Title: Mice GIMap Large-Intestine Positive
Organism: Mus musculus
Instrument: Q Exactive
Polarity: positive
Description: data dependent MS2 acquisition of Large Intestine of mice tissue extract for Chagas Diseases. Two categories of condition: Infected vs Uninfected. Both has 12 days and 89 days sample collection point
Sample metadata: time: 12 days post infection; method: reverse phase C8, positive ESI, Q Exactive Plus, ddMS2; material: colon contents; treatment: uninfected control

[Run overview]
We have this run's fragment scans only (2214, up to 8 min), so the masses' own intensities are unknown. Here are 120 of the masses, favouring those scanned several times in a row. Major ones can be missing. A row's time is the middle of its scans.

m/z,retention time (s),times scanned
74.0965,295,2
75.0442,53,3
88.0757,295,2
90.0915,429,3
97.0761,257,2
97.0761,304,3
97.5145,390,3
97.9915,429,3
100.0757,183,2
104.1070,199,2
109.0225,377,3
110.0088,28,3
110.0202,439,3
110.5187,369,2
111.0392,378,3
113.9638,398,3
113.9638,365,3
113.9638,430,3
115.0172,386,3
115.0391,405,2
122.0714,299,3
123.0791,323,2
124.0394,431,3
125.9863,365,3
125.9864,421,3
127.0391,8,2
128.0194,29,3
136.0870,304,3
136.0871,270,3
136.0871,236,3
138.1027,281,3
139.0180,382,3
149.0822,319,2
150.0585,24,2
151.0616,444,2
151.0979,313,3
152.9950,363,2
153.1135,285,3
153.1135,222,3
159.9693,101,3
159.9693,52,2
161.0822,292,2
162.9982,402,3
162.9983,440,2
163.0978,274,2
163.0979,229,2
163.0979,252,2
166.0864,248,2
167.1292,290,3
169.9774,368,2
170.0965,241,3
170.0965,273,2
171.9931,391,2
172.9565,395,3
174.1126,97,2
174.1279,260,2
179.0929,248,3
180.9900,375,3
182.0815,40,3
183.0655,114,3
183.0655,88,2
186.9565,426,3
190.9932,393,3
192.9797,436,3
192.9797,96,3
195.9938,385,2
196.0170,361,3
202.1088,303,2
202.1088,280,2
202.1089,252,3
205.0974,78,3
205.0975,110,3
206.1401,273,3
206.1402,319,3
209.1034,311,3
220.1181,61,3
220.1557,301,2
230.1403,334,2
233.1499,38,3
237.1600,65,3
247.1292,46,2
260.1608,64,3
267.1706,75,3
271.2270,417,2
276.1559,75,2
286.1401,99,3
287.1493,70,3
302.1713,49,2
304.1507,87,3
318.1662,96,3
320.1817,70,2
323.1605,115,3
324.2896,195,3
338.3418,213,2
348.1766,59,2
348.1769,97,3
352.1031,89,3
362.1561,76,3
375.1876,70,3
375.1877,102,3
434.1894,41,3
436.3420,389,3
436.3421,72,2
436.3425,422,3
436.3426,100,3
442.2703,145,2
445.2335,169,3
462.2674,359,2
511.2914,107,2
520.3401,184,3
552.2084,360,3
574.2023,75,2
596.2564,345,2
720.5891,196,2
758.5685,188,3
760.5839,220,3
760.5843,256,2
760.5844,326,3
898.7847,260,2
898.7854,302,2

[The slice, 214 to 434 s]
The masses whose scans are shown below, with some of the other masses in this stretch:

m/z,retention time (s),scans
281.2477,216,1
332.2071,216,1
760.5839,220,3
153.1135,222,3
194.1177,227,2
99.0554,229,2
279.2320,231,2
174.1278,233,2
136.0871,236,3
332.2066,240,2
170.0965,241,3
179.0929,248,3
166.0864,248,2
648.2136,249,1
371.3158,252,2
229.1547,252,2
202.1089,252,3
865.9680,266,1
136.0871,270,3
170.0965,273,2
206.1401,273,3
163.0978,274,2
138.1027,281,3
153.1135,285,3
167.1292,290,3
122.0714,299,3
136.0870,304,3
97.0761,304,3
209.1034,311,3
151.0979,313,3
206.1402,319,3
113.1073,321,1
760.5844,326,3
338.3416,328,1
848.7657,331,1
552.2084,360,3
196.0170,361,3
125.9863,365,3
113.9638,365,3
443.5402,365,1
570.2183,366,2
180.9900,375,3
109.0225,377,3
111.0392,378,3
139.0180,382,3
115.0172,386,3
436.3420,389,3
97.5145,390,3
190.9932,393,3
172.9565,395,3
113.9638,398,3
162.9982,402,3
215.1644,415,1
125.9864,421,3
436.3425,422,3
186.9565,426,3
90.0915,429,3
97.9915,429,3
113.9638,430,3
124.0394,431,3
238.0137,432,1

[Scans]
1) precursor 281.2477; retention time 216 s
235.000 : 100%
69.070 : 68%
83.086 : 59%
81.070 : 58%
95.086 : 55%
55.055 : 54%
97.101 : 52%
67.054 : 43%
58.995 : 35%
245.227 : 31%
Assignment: The ion is C18H33O2+. (p = 1.00). Likely class: Fatty Acyls.
Peaks:
  245.227 = C18H29+ loss of 2 H2O
  97.101 = C7H13+
  95.086 = C7H11+
  83.086 = C6H11+
  81.070 = C6H9+
  69.070 = C5H9+
  67.054 = C5H7+
  55.055 = C4H7+

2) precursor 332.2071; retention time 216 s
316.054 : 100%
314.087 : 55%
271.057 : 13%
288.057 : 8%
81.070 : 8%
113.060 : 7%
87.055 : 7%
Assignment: Ion formula probably C16H30NO6+. A better scan would help confirm this.

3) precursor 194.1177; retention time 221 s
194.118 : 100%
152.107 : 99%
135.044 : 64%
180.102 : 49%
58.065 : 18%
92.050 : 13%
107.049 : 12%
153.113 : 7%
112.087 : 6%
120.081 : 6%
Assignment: Ion formula probably C11H16NO2+. (p = 0.74).
Peaks:
  194.118 = C11H16NO2+ (precursor)
  180.102 = C10H14NO2+ loss of CH2
  152.107 = C9H14NO+ loss of C2H2O
  135.044 = C8H7O2+ loss of C3H9N
  120.081 = C8H10N+ loss of C3H6O2
  107.049 = C7H7O+ loss of C4H9NO
  92.050 = C6H6N+
  58.065 = C3H8N+

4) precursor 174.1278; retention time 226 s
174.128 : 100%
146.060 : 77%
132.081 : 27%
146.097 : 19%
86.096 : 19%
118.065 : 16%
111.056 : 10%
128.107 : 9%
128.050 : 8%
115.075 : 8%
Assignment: The ion is C12H16N+.

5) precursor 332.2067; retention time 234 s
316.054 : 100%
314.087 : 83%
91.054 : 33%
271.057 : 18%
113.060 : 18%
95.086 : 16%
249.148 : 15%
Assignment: By mass alone: 113.060 C6H9O2+, 95.086 C7H11+, 91.054 C7H7+.

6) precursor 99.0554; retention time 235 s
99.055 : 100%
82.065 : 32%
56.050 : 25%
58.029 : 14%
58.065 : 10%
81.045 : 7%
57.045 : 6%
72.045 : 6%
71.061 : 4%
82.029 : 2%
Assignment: The ion is C4H7N2O+. (p = 1.00).
Peaks:
  99.055 = C4H7N2O+ (precursor)
  82.029 = C4H4NO+ loss of NH3
  81.045 = C4H5N2+ loss of H2O
  72.045 = C3H6NO+ loss of HCN
  71.061 = C3H7N2+ loss of CO
  58.029 = C2H4NO+ loss of C2H3N
  57.045 = C2H5N2+ loss of C2H2O
  56.050 = C3H6N+ loss of HNCO

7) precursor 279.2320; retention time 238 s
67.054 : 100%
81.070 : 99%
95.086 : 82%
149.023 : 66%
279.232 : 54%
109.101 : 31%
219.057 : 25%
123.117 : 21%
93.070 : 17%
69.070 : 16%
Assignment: Tentatively the lipid FA 18:2;O (C18H32O3, [M+H-H2O]+). (p = 0.55).
Peaks:
  279.232 = C18H31O2+ (precursor)
  123.117 = C9H15+
  109.101 = C8H13+
  95.086 = C7H11+
  93.070 = C7H9+
  81.070 = C6H9+
  69.070 = C5H9+
  67.054 = C5H7+

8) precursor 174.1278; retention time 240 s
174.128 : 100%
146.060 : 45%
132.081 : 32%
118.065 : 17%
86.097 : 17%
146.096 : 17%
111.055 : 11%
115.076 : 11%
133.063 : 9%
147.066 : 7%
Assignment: The ion is C12H16N+. (p = 1.00).
Candidates, with the chance of each:
  2,2,4-Trimethyl-1,2-dihydroquinoline, CC1=CC(C)(C)Nc2ccccc21 as [M+H]+, p=0.15
  2-(1,2,3,4-tetrahydroquinolin-2-yl)propan-2-ol, CC(C)(O)C1CCc2ccccc2N1 as [M+H-H2O]+, p=0.04
  something else, p=0.81
Peaks:
  174.128 = C12H16N+ (precursor)
  146.096 = C10H12N+ loss of C2H4
  132.081 = C9H10N+ loss of C3H6
  118.065 = C8H8N+ loss of C4H8
  86.097 = C5H12N+ loss of C7H4

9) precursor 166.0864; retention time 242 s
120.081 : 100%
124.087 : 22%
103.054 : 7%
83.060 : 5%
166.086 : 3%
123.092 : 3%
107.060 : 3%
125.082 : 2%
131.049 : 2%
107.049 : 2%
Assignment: Likely Phenylalanine, NC(Cc1ccccc1)C(=O)O (C9H11NO2, [M+H]+). (p = 0.90). Likely class: Carboxylic acids and derivatives.
Candidates for C9H11NO2 [M+H]+, with the chance of each:
  Phenylalanine, NC(Cc1ccccc1)C(=O)O, p=0.90
  something else, p=0.10
Peaks:
  166.086 = C9H12NO2+ (precursor)
  120.081 = C8H10N+ phenylalanine immonium
  103.054 = C8H7+ loss of CH5NO2

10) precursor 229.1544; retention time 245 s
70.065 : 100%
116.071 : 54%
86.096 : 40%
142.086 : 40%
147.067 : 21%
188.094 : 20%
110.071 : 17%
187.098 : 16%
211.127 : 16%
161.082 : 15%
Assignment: By mass alone: 142.086 C7H12NO2+, 116.071 C5H10NO2+, 86.096 C5H12N+, 70.065 C4H8N+. Ranked ion formulas (unconfirmed): C11H21N2O3+, score 0.14. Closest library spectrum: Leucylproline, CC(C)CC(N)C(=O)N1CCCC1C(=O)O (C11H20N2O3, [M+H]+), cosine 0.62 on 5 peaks; too weak to name it.

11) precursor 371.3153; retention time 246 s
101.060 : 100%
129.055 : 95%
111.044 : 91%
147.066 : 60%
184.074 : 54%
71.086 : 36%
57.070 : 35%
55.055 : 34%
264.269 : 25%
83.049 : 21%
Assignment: By mass alone: 147.066 C6H11O4+, 129.055 C6H9O3+, 111.044 C6H7O2+, 101.060 C5H9O2+, 83.049 C5H7O+, 71.086 C5H11+, 57.070 C4H9+, 55.055 C4H7+.

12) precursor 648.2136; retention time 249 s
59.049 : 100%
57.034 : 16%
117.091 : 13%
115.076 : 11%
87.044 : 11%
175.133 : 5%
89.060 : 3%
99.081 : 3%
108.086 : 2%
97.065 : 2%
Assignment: Formula only (level 4): C27H34O17, [M+NH4]+.
Peaks:
  175.133 = C9H19O3+
  117.091 = C6H13O2+
  115.076 = C6H11O2+
  87.044 = C4H7O2+
  59.049 = C3H7O+
  57.034 = C3H5O+

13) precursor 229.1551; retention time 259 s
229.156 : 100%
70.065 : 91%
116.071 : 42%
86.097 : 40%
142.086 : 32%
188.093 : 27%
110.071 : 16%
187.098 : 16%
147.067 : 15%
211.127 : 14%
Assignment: C11H21N2O3+; most likely C11H20N2O3 as [M+H]+. No structure assigned. (p = 0.80). Likely class: Carboxylic acids and derivatives.
Candidates for C11H20N2O3 [M+H]+, with the chance of each:
  Leucylproline, CC(C)CC(N)C(=O)N1CCCC1C(=O)O, p=0.08
  H-Ile-Pro-OH, CCC(C)C(N)C(=O)N1CCCC1C(=O)O, p=0.04
  something else, p=0.88
Peaks:
  229.156 = C11H21N2O3+ (precursor)
  147.067 = C9H9NO+•
  142.086 = C7H12NO2+ loss of C4H9NO
  116.071 = C5H10NO2+
  86.097 = C5H12N+
  70.065 = C4H8N+

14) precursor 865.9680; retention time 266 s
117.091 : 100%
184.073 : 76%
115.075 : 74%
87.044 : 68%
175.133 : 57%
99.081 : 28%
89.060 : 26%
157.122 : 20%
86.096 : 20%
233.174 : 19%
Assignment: By mass alone: 157.122 C9H17O2+, 117.091 C6H13O2+, 115.075 C6H11O2+, 99.081 C6H11O+, 89.060 C4H9O2+, 87.044 C4H7O2+, 86.096 C5H12N+.

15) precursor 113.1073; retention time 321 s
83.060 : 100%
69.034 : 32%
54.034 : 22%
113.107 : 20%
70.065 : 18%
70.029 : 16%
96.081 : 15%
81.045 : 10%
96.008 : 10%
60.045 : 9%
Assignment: C6H13N2+; most likely C6H12N2 as [M+H]+. No structure assigned. (p = 0.94).
Peaks:
  113.107 = C6H13N2+ (precursor)
  96.081 = C6H10N+ loss of NH3
  83.060 = C4H7N2+ loss of C2H6
  70.065 = C4H8N+ loss of C2H5N
  54.034 = C3H4N+ loss of C3H9N

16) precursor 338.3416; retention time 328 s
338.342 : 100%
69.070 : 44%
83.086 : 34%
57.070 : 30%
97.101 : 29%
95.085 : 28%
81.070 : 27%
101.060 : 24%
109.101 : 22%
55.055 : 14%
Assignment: Lipid FA 22:1 amide (C22H43NO, [M+H]+); chains and positions are not fixed. (p = 0.93).
Peaks:
  338.342 = C22H44NO+ (precursor)
  109.101 = C8H13+
  97.101 = C7H13+
  95.085 = C7H11+
  83.086 = C6H11+
  81.070 = C6H9+
  69.070 = C5H9+
  57.070 = C4H9+
  55.055 = C4H7+

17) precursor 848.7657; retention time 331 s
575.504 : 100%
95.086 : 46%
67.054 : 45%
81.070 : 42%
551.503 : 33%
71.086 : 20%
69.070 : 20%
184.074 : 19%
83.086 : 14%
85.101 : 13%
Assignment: By mass alone: 95.086 C7H11+, 85.101 C6H13+, 83.086 C6H11+, 81.070 C6H9+, 71.086 C5H11+, 69.070 C5H9+, 67.054 C5H7+.

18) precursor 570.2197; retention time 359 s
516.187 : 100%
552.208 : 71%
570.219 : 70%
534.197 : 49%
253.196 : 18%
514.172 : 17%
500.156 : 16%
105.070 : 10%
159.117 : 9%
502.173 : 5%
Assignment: Mass differences fit H2O to 552.208, 2 H2O to 534.197, 3 H2O to 516.187. By mass alone: 159.117 C12H15+, 105.070 C8H9+.

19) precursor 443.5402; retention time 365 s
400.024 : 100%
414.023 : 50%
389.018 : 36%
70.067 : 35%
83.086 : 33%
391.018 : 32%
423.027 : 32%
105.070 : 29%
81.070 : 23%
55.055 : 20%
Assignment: By mass alone: 105.070 C8H9+, 83.086 C6H11+, 81.070 C6H9+, 55.055 C4H7+.

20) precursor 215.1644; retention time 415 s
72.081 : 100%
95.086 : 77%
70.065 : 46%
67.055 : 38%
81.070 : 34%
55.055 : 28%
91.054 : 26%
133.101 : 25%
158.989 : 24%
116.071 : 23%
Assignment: By mass alone: 95.086 C7H11+, 81.070 C6H9+, 67.055 C5H7+, 55.055 C4H7+.

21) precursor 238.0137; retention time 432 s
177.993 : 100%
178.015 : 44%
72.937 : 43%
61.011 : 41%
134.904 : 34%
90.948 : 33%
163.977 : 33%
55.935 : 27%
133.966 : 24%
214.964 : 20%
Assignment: Likely inorganic or metal-containing ion. (p = 0.80)

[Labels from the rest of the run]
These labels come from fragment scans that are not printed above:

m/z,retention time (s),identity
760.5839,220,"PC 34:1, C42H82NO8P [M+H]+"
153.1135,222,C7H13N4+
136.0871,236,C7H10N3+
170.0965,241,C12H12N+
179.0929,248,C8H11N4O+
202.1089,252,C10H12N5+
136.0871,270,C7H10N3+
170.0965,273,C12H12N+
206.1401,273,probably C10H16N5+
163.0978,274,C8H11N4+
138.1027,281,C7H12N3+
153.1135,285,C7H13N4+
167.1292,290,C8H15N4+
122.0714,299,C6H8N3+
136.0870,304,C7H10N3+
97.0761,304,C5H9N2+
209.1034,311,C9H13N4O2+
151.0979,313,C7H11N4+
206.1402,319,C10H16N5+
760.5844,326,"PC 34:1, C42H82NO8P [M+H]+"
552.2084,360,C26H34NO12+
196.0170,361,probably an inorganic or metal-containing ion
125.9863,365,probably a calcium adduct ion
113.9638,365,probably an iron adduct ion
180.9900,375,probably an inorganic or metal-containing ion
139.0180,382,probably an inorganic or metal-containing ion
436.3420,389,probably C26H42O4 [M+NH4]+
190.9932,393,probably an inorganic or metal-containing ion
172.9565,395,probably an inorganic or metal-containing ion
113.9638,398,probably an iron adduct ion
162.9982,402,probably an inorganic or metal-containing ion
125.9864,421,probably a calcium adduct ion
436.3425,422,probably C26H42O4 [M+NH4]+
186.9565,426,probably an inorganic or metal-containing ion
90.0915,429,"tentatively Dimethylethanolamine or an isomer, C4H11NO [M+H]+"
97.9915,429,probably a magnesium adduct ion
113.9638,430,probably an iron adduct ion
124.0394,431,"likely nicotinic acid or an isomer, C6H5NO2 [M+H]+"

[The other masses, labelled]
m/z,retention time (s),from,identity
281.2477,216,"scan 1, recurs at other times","C18H33O2+ (perhaps background, or a peak's tail)"
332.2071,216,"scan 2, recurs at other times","tentatively C16H30NO6+ (perhaps background, or a peak's tail)"
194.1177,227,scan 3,tentatively C11H16NO2+
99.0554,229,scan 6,C4H7N2O+
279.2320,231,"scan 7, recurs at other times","tentatively FA 18:2;O, C18H32O3 [M+H-H2O]+ (perhaps background, or a peak's tail)"
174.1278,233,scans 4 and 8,probably C12H16N+
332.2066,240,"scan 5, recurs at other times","no label (perhaps background, or a peak's tail)"
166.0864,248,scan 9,"likely Phenylalanine, C9H11NO2 [M+H]+"
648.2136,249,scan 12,probably C27H34O17 [M+NH4]+
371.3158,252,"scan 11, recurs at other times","no label (perhaps background, or a peak's tail)"
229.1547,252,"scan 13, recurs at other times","probably C11H20N2O3 [M+H]+ (perhaps background, or a peak's tail)"
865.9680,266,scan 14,no label
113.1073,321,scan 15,probably C6H12N2 [M+H]+
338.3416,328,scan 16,"FA 22:1 amide, C22H43NO [M+H]+, usually a lab contaminant"
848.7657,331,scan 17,no label
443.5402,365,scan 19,no label
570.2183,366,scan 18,no label
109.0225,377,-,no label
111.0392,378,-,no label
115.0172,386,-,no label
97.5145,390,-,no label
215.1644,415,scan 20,no label
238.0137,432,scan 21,probably an inorganic or metal-containing ion